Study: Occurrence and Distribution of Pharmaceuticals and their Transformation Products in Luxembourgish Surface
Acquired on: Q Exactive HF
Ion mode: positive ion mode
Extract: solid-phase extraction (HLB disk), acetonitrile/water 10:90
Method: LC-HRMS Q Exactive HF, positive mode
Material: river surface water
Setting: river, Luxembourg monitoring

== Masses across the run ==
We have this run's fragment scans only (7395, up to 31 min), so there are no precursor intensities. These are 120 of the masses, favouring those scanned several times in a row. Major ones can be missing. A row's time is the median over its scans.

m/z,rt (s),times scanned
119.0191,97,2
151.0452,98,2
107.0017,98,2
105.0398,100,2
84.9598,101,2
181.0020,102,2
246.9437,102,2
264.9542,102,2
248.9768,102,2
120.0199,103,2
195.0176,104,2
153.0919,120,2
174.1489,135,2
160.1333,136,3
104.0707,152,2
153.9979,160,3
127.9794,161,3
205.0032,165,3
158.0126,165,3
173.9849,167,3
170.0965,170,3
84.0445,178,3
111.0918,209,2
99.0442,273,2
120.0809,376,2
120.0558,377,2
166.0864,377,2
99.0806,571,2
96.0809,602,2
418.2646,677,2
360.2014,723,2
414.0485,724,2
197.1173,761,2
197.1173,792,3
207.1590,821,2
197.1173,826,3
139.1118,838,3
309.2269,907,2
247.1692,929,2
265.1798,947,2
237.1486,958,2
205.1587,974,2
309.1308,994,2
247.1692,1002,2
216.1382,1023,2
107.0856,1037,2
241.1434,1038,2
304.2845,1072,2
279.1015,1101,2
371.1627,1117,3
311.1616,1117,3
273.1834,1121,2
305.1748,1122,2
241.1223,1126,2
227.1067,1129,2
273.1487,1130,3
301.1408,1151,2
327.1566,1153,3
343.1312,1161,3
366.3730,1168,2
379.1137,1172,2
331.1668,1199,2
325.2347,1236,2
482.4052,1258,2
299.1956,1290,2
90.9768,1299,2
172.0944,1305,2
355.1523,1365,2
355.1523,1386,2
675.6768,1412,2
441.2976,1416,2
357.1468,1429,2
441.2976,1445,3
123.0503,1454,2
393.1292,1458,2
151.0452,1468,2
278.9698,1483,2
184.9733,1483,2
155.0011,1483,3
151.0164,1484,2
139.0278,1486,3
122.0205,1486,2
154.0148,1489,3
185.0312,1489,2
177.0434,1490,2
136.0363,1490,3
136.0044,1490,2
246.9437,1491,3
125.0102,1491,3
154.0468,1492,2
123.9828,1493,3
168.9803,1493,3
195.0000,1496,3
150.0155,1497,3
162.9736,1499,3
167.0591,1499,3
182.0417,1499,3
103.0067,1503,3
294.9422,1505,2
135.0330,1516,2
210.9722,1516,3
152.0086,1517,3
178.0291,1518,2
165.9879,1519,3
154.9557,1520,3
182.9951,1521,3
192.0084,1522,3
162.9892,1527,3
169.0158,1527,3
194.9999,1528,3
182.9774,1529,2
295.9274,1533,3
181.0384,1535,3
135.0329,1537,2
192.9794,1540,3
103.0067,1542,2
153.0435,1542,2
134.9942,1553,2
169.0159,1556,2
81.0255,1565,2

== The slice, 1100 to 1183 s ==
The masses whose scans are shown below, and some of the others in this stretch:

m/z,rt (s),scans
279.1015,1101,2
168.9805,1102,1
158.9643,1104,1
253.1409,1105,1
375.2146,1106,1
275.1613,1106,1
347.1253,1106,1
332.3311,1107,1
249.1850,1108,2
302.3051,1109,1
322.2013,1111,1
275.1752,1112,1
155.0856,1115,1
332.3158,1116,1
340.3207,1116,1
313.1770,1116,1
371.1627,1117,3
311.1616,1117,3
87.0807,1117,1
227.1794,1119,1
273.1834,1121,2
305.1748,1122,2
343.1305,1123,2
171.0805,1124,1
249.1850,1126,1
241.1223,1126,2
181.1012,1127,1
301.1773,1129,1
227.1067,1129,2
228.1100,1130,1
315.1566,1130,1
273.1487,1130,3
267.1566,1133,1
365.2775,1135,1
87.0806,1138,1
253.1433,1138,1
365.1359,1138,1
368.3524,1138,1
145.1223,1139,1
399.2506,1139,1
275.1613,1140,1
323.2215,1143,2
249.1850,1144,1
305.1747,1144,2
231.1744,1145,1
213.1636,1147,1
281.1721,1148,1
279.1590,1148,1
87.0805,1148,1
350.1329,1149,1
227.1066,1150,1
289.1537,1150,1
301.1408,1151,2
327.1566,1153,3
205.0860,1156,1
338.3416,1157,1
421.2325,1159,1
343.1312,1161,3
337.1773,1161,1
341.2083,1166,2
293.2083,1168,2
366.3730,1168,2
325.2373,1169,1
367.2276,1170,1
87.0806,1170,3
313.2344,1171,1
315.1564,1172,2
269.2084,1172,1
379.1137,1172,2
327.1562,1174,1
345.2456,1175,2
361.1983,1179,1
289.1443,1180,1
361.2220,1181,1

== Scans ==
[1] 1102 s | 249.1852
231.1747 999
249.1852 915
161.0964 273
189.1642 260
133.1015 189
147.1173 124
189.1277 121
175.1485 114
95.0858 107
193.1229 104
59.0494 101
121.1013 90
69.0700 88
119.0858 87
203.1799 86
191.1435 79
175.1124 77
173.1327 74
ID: Likely formula C16H24O2 ([M+H]+, ion C16H25O2+). Confidence 0.78.
Annotated peaks: 59.0494 C3H7O+; 69.0700 C5H9+; 95.0858 C7H11+; 119.0858 C9H11+; 121.1013 C9H13+; 133.1015 C10H13+; 147.1173 C11H15+; 161.0964 C11H13O+; 173.1327 C13H17+; 175.1124 C12H15O+; 175.1485 C13H19+; 189.1277 C13H17O+; 189.1642 C14H21+; 191.1435 C13H19O+; 193.1229 C12H17O2+; 203.1799 C15H23+; 231.1747 C16H23O+; 249.1852 C16H25O2+ precursor

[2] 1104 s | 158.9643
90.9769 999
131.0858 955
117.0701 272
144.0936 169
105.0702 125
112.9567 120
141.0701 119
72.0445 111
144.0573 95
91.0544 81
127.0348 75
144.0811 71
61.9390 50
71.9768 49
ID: Reads as salt cluster ion. Confidence 0.80.

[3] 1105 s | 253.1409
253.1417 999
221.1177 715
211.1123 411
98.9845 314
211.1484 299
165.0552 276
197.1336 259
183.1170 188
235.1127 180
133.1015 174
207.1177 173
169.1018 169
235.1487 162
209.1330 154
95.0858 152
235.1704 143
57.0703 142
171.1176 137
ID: Ion formula probably C12H22NaO4+. This spectrum alone may not be enough to confirm it.

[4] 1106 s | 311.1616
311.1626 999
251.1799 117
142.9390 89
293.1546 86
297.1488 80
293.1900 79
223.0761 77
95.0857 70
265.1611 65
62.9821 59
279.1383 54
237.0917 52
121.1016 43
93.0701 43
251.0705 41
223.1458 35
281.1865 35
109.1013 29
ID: Ion formula C18H24NaO3+; adduct and structure open. This ion alone may not settle the call.

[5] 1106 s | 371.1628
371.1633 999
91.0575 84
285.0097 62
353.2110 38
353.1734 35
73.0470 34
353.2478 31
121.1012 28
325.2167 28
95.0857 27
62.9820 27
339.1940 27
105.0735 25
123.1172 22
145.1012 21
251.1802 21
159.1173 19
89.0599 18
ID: Ion formula probably C20H28KO4+. A better scan would help confirm this.

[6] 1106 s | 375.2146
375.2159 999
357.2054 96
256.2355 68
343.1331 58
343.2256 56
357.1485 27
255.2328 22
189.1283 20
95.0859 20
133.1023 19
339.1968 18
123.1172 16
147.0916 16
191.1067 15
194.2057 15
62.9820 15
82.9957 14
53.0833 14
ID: Likely formula C20H32O5 ([M+Na]+, ion C20H32NaO5+).

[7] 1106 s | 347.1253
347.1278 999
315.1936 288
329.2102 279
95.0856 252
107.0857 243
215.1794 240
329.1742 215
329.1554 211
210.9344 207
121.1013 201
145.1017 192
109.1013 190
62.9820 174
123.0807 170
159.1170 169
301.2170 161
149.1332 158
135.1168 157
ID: Ion formula probably C20H20NaO4+. This ion alone may not settle the call.

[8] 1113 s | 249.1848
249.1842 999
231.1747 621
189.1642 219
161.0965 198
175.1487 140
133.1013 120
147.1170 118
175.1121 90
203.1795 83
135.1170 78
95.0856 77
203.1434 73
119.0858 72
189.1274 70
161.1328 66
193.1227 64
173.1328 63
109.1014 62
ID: Likely formula C16H24O2 ([M+H]+, ion C16H25O2+). Confidence 0.78.
Annotated peaks: 95.0856 C7H11+; 109.1014 C8H13+; 119.0858 C9H11+; 133.1013 C10H13+; 135.1170 C10H15+; 147.1170 C11H15+; 161.0965 C11H13O+; 161.1328 C12H17+; 173.1328 C13H17+; 175.1121 C12H15O+; 175.1487 C13H19+; 189.1274 C13H17O+; 189.1642 C14H21+; 193.1227 C12H17O2+; 203.1434 C14H19O+; 203.1795 C15H23+; 231.1747 C16H23O+; 249.1842 C16H25O2+ precursor

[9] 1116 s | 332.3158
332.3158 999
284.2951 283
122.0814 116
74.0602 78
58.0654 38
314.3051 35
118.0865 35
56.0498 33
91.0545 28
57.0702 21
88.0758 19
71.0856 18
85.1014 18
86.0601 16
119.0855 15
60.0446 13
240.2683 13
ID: Ion formula C19H42NO3+; adduct and structure open. Confidence 0.97.
Annotated peaks: 56.0498 C3H6N+; 57.0702 C4H9+; 58.0654 C3H8N+; 60.0446 C2H6NO+; 71.0856 C5H11+; 74.0602 C3H8NO+; 85.1014 C6H13+; 86.0601 C4H8NO+; 88.0758 C4H10NO+; 91.0545 C7H7+; 118.0865 C5H12NO2+; 119.0855 C9H11+; 122.0814 C4H12NO3+; 240.2683 C16H34N+; 284.2951 C18H38NO+; 314.3051 C19H40NO2+; 332.3158 C19H42NO3+ precursor

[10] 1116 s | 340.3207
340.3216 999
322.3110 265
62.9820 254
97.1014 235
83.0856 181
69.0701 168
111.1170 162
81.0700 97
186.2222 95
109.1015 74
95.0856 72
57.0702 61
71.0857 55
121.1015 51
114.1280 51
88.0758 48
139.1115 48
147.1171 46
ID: Ion formula C21H42NO2+; adduct and structure open. Confidence 1.00.
Annotated peaks: 57.0702 C4H9+; 69.0701 C5H9+; 71.0857 C5H11+; 81.0700 C6H9+; 83.0856 C6H11+; 95.0856 C7H11+; 97.1014 C7H13+; 109.1015 C8H13+; 111.1170 C8H15+; 121.1015 C9H13+; 139.1115 C9H15O+; 147.1171 C11H15+; 186.2222 C12H28N+; 322.3110 C21H40NO+; 340.3216 C21H42NO2+ precursor

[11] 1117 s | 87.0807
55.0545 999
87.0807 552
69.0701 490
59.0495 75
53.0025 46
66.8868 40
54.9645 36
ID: Likely formula C5H10O ([M+H]+, ion C5H11O+). Confidence 0.98.
Annotated peaks: 55.0545 C4H7+; 59.0495 C3H7O+; 69.0701 C5H9+; 87.0807 C5H11O+ precursor
Chance of each structure for C5H10O [M+H]+: Pentanal, CCCCC=O, p=0.06; 2-Pentanone, CCCC(C)=O, p=0.05; Isovaleraldehyde, CC(C)CC=O, p=0.05; not listed, p=0.84

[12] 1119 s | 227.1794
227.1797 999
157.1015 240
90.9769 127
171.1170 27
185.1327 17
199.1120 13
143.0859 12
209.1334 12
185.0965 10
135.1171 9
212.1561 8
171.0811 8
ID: Ion formula C17H23+; adduct and structure open. Confidence 0.98.
Annotated peaks: 143.0859 C11H11+; 157.1015 C12H13+; 171.1170 C13H15+; 185.1327 C14H17+; 227.1797 C17H23+ precursor

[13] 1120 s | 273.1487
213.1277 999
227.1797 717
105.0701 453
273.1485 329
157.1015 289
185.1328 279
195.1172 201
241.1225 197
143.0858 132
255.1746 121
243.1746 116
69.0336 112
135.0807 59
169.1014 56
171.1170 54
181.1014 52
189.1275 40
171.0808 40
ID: Ion formula C17H21O3+; adduct and structure open. Confidence 0.99.
Annotated peaks: 69.0336 C4H5O+; 105.0701 C8H9+; 135.0807 C9H11O+; 143.0858 C11H11+; 157.1015 C12H13+; 169.1014 C13H13+; 171.1170 C13H15+; 181.1014 C14H13+; 185.1328 C14H17+; 195.1172 C15H15+; 213.1277 C15H17O+; 241.1225 C16H17O2+; 273.1485 C17H21O3+ precursor

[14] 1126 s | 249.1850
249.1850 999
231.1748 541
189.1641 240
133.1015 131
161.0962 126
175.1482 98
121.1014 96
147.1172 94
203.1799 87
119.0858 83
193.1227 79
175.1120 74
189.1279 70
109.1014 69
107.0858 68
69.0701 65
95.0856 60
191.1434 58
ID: Likely formula C16H24O2 ([M+H]+, ion C16H25O2+). Confidence 0.78.
Annotated peaks: 69.0701 C5H9+; 95.0856 C7H11+; 107.0858 C8H11+; 109.1014 C8H13+; 119.0858 C9H11+; 121.1014 C9H13+; 133.1015 C10H13+; 147.1172 C11H15+; 161.0962 C11H13O+; 175.1120 C12H15O+; 175.1482 C13H19+; 189.1279 C13H17O+; 189.1641 C14H21+; 191.1434 C13H19O+; 193.1227 C12H17O2+; 203.1799 C15H23+; 231.1748 C16H23O+; 249.1850 C16H25O2+ precursor

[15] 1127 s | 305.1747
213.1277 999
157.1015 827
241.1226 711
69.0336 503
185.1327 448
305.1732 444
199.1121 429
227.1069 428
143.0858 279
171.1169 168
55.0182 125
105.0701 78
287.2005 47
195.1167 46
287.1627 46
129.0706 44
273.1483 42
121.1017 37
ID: Ion formula C18H25O4+; adduct and structure open. Confidence 0.99.
Annotated peaks: 55.0182 C3H3O+; 69.0336 C4H5O+; 105.0701 C8H9+; 129.0706 C10H9+; 143.0858 C11H11+; 157.1015 C12H13+; 171.1169 C13H15+; 185.1327 C14H17+; 195.1167 C15H15+; 199.1121 C14H15O+; 213.1277 C15H17O+; 227.1069 C15H15O2+; 241.1226 C16H17O2+; 273.1483 C17H21O3+; 305.1732 C18H25O4+ precursor

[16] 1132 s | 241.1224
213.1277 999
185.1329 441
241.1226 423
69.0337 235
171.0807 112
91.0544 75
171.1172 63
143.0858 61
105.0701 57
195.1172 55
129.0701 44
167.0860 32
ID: Ion formula C16H17O2+; adduct and structure open. Confidence 1.00.
Annotated peaks: 69.0337 C4H5O+; 91.0544 C7H7+; 105.0701 C8H9+; 129.0701 C10H9+; 143.0858 C11H11+; 171.0807 C12H11O+; 171.1172 C13H15+; 185.1329 C14H17+; 195.1172 C15H15+; 213.1277 C15H17O+; 241.1226 C16H17O2+ precursor

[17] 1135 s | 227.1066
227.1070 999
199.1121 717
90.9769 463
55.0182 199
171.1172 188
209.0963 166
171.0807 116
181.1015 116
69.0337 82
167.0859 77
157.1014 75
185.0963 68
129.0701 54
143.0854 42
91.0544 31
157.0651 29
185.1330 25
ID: Ion formula C15H15O2+; adduct and structure open. Confidence 1.00.
Annotated peaks: 55.0182 C3H3O+; 69.0337 C4H5O+; 91.0544 C7H7+; 129.0701 C10H9+; 143.0854 C11H11+; 157.0651 C11H9O+; 157.1014 C12H13+; 167.0859 C13H11+; 171.0807 C12H11O+; 171.1172 C13H15+; 181.1015 C14H13+; 185.0963 C13H13O+; 199.1121 C14H15O+; 209.0963 C15H13O+; 227.1070 C15H15O2+ precursor

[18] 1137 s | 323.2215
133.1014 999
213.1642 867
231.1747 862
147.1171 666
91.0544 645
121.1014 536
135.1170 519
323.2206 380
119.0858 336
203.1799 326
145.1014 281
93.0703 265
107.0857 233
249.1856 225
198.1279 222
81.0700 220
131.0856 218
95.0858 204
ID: Ion formula C19H31O4+; adduct and structure open. Confidence 1.00.
Annotated peaks: 81.0700 C6H9+; 91.0544 C7H7+; 93.0703 C7H9+; 95.0858 C7H11+; 107.0857 C8H11+; 119.0858 C9H11+; 121.1014 C9H13+; 131.0856 C10H11+; 133.1014 C10H13+; 135.1170 C10H15+; 145.1014 C11H13+; 147.1171 C11H15+; 203.1799 C15H23+; 213.1642 C16H21+; 231.1747 C16H23O+; 249.1856 C16H25O2+; 323.2206 C19H31O4+ precursor

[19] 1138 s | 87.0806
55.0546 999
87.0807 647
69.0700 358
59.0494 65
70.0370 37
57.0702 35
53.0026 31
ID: Likely formula C5H10O ([M+H]+, ion C5H11O+). Confidence 0.99.
Annotated peaks: 55.0546 C4H7+; 59.0494 C3H7O+; 69.0700 C5H9+; 87.0807 C5H11O+ precursor
Chance of each structure for C5H10O [M+H]+: Pentanal, CCCCC=O, p=0.06; 2-Pentanone, CCCC(C)=O, p=0.05; Isovaleraldehyde, CC(C)CC=O, p=0.05; not listed, p=0.84

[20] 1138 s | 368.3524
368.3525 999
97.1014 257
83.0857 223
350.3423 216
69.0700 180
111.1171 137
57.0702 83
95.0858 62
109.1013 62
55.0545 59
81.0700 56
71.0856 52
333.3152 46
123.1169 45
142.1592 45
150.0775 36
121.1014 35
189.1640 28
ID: Ion formula C23H46NO2+; adduct and structure open. Confidence 0.99.
Annotated peaks: 55.0545 C4H7+; 57.0702 C4H9+; 69.0700 C5H9+; 71.0856 C5H11+; 81.0700 C6H9+; 83.0857 C6H11+; 95.0858 C7H11+; 97.1014 C7H13+; 109.1013 C8H13+; 111.1171 C8H15+; 121.1014 C9H13+; 123.1169 C9H15+; 142.1592 C9H20N+; 189.1640 C14H21+; 333.3152 C23H41O+; 350.3423 C23H44NO+; 368.3525 C23H46NO2+ precursor

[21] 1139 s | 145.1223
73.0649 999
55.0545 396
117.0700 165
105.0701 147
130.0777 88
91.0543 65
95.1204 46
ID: Ion formula C8H17O2+; adduct and structure open. Confidence 1.00.
Annotated peaks: 55.0545 C4H7+; 73.0649 C4H9O+

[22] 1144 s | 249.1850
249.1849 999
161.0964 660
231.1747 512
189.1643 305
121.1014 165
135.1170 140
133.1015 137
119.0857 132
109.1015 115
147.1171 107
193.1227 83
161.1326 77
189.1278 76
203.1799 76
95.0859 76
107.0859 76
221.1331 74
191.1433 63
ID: Ion formula C16H25O2+; adduct and structure open. Confidence 1.00.
Annotated peaks: 95.0859 C7H11+; 107.0859 C8H11+; 109.1015 C8H13+; 119.0857 C9H11+; 121.1014 C9H13+; 133.1015 C10H13+; 135.1170 C10H15+; 147.1171 C11H15+; 161.0964 C11H13O+; 161.1326 C12H17+; 189.1278 C13H17O+; 189.1643 C14H21+; 191.1433 C13H19O+; 193.1227 C12H17O2+; 203.1799 C15H23+; 231.1747 C16H23O+; 249.1849 C16H25O2+ precursor

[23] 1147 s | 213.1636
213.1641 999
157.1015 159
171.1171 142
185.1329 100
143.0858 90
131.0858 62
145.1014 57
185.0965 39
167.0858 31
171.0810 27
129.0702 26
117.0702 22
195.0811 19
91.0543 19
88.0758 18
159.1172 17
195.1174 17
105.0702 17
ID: Ion formula C16H21+; adduct and structure open. Confidence 1.00.
Annotated peaks: 91.0543 C7H7+; 105.0702 C8H9+; 117.0702 C9H9+; 129.0702 C10H9+; 131.0858 C10H11+; 143.0858 C11H11+; 145.1014 C11H13+; 157.1015 C12H13+; 159.1172 C12H15+; 171.1171 C13H15+; 185.1329 C14H17+; 213.1641 C16H21+ precursor

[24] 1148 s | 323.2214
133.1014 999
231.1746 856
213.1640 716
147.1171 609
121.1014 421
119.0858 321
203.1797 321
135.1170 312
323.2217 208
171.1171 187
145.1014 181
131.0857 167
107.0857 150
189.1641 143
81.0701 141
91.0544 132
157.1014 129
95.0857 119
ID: Ion formula C19H31O4+; adduct and structure open. Confidence 1.00.
Annotated peaks: 81.0701 C6H9+; 91.0544 C7H7+; 95.0857 C7H11+; 107.0857 C8H11+; 119.0858 C9H11+; 121.1014 C9H13+; 131.0857 C10H11+; 133.1014 C10H13+; 135.1170 C10H15+; 145.1014 C11H13+; 147.1171 C11H15+; 157.1014 C12H13+; 171.1171 C13H15+; 189.1641 C14H21+; 203.1797 C15H23+; 213.1640 C16H21+; 231.1746 C16H23O+; 323.2217 C19H31O4+ precursor

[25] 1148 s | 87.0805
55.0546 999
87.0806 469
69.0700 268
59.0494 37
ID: Likely formula C5H10O ([M+H]+, ion C5H11O+). Confidence 1.00.
Annotated peaks: 55.0546 C4H7+; 69.0700 C5H9+; 87.0806 C5H11O+ precursor
Chance of each structure for C5H10O [M+H]+: Pentanal, CCCCC=O, p=0.06; 2-Pentanone, CCCC(C)=O, p=0.05; Isovaleraldehyde, CC(C)CC=O, p=0.05; not listed, p=0.84

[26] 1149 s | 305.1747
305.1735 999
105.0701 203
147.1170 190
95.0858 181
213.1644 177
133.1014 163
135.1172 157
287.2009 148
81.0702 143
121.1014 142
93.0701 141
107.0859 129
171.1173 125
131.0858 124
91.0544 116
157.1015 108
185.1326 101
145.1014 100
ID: Ion formula probably C18H25O4+. Confidence 0.65.
Annotated peaks: 81.0702 C6H9+; 91.0544 C7H7+; 93.0701 C7H9+; 95.0858 C7H11+; 105.0701 C8H9+; 107.0859 C8H11+; 121.1014 C9H13+; 131.0858 C10H11+; 133.1014 C10H13+; 135.1172 C10H15+; 145.1014 C11H13+; 147.1170 C11H15+; 157.1015 C12H13+; 171.1173 C13H15+; 185.1326 C14H17+; 213.1644 C16H21+; 305.1735 C18H25O4+ precursor

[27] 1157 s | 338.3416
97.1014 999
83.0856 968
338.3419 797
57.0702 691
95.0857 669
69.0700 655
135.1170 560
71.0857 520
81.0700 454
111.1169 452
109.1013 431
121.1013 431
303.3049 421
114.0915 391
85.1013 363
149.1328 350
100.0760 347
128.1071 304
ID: Lipid FA 22:1 amide (C22H43NO, [M+H]+), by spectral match.
Annotated peaks: 57.0702 C4H9+; 69.0700 C5H9+; 71.0857 C5H11+; 81.0700 C6H9+; 83.0856 C6H11+; 85.1013 C6H13+; 95.0857 C7H11+; 97.1014 C7H13+; 100.0760 C5H10NO+; 109.1013 C8H13+; 111.1169 C8H15+; 114.0915 C6H12NO+; 121.1013 C9H13+; 128.1071 C7H14NO+; 135.1170 C10H15+; 149.1328 C11H17+; 303.3049 C22H39+; 338.3419 C22H44NO+ precursor

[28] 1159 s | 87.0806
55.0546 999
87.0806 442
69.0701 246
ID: Likely formula C5H10O ([M+H]+, ion C5H11O+). Confidence 1.00.
Annotated peaks: 55.0546 C4H7+; 69.0701 C5H9+; 87.0806 C5H11O+ precursor
Chance of each structure for C5H10O [M+H]+: Pentanal, CCCCC=O, p=0.06; 2-Pentanone, CCCC(C)=O, p=0.05; Isovaleraldehyde, CC(C)CC=O, p=0.05; not listed, p=0.84

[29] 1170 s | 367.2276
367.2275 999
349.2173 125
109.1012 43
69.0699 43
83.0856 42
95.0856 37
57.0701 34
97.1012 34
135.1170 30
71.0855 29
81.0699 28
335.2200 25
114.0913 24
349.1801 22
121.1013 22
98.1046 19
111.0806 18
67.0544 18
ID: Ion formula probably C24H31O3+. Confidence 0.83.
Annotated peaks: 57.0701 C4H9+; 67.0544 C5H7+; 69.0699 C5H9+; 71.0855 C5H11+; 81.0699 C6H9+; 83.0856 C6H11+; 95.0856 C7H11+; 97.1012 C7H13+; 109.1012 C8H13+; 111.0806 C7H11O+; 121.1013 C9H13+; 135.1170 C10H15+; 349.2173 C24H29O2+; 367.2275 C24H31O3+ precursor

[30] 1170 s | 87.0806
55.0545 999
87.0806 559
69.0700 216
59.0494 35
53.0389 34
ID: Likely formula C5H10O ([M+H]+, ion C5H11O+). Confidence 1.00.
Annotated peaks: 55.0545 C4H7+; 69.0700 C5H9+; 87.0806 C5H11O+ precursor
Chance of each structure for C5H10O [M+H]+: Pentanal, CCCCC=O, p=0.06; 2-Pentanone, CCCC(C)=O, p=0.05; Isovaleraldehyde, CC(C)CC=O, p=0.05; not listed, p=0.84

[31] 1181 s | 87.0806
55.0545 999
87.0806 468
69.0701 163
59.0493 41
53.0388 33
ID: Likely formula C5H10O ([M+H]+, ion C5H11O+). Confidence 1.00.
Annotated peaks: 55.0545 C4H7+; 59.0493 C3H7O+; 69.0701 C5H9+; 87.0806 C5H11O+ precursor
Chance of each structure for C5H10O [M+H]+: Pentanal, CCCCC=O, p=0.06; 2-Pentanone, CCCC(C)=O, p=0.05; Isovaleraldehyde, CC(C)CC=O, p=0.05; not listed, p=0.84

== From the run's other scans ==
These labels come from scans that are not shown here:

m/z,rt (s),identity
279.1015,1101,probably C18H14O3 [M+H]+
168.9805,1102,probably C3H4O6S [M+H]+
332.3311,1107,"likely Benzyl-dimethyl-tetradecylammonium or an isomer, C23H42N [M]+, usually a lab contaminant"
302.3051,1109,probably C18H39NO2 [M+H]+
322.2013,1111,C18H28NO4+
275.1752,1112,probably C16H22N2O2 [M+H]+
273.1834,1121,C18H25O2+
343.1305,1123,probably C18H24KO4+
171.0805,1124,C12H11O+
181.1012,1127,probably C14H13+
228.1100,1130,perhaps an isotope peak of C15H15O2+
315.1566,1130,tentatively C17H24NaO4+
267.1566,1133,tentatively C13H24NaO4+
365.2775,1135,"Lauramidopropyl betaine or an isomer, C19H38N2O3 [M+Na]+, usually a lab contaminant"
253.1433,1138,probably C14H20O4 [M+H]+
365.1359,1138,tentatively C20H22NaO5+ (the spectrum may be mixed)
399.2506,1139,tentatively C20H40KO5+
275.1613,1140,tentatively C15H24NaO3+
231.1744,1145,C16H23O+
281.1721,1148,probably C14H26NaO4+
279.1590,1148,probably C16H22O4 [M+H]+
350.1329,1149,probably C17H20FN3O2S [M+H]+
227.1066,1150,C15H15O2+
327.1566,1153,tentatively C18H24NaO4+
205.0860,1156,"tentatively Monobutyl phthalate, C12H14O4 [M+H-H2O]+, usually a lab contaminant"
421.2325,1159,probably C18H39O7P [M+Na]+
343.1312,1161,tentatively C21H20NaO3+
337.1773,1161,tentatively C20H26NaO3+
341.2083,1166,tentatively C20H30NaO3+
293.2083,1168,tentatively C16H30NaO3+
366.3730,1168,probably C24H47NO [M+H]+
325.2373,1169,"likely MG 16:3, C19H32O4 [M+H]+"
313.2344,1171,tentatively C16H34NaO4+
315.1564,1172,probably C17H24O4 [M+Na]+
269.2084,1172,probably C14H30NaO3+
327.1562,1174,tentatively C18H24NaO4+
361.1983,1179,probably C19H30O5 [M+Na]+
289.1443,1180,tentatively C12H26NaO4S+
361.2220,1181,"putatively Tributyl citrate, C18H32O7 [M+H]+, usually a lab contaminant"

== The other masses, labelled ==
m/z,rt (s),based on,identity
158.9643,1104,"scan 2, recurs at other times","probably a salt cluster ion (perhaps background, or a peak's tail)"
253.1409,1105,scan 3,tentatively C12H22NaO4+
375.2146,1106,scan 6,probably C20H32O5 [M+Na]+
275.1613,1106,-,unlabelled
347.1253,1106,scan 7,tentatively C20H20NaO4+
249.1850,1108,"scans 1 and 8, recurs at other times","probably C16H24O2 [M+H]+ (perhaps background, or a peak's tail)"
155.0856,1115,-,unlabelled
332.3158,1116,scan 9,C19H42NO3+
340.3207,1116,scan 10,C21H42NO2+
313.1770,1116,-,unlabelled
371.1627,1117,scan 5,tentatively C20H28KO4+
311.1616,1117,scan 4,probably C18H24NaO3+
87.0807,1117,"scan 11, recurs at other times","probably C5H10O [M+H]+ (perhaps background, or a peak's tail)"
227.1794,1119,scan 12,C17H23+
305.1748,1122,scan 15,C18H25O4+
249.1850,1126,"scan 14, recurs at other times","probably C16H24O2 [M+H]+ (perhaps background, or a peak's tail)"
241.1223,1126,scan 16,C16H17O2+
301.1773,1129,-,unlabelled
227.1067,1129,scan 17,C15H15O2+
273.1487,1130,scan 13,C17H21O3+
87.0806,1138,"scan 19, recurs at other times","probably C5H10O [M+H]+ (perhaps background, or a peak's tail)"
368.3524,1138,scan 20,C23H46NO2+
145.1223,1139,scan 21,C8H17O2+
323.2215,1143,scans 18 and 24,C19H31O4+
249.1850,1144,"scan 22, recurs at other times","C16H25O2+ (perhaps background, or a peak's tail)"
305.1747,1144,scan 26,tentatively C18H25O4+
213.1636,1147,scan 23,C16H21+
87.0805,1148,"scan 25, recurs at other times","probably C5H10O [M+H]+ (perhaps background, or a peak's tail)"
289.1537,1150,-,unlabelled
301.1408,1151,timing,probably [M+Na]+ of the molecule that gives 279.1590 (C16H22O4)
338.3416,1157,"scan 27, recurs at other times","putatively FA 22:1 amide, C22H43NO [M+H]+, usually a lab contaminant (perhaps background, or a peak's tail)"
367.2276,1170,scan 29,tentatively C24H31O3+
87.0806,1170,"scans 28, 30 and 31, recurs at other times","probably C5H10O [M+H]+ (perhaps background, or a peak's tail)"
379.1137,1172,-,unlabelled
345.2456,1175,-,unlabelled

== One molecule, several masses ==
- At 1148 s, 2 masses probably come from one molecule, C16H22O4: 279.1590 [M+H]+ and 301.1408 [M+Na]+.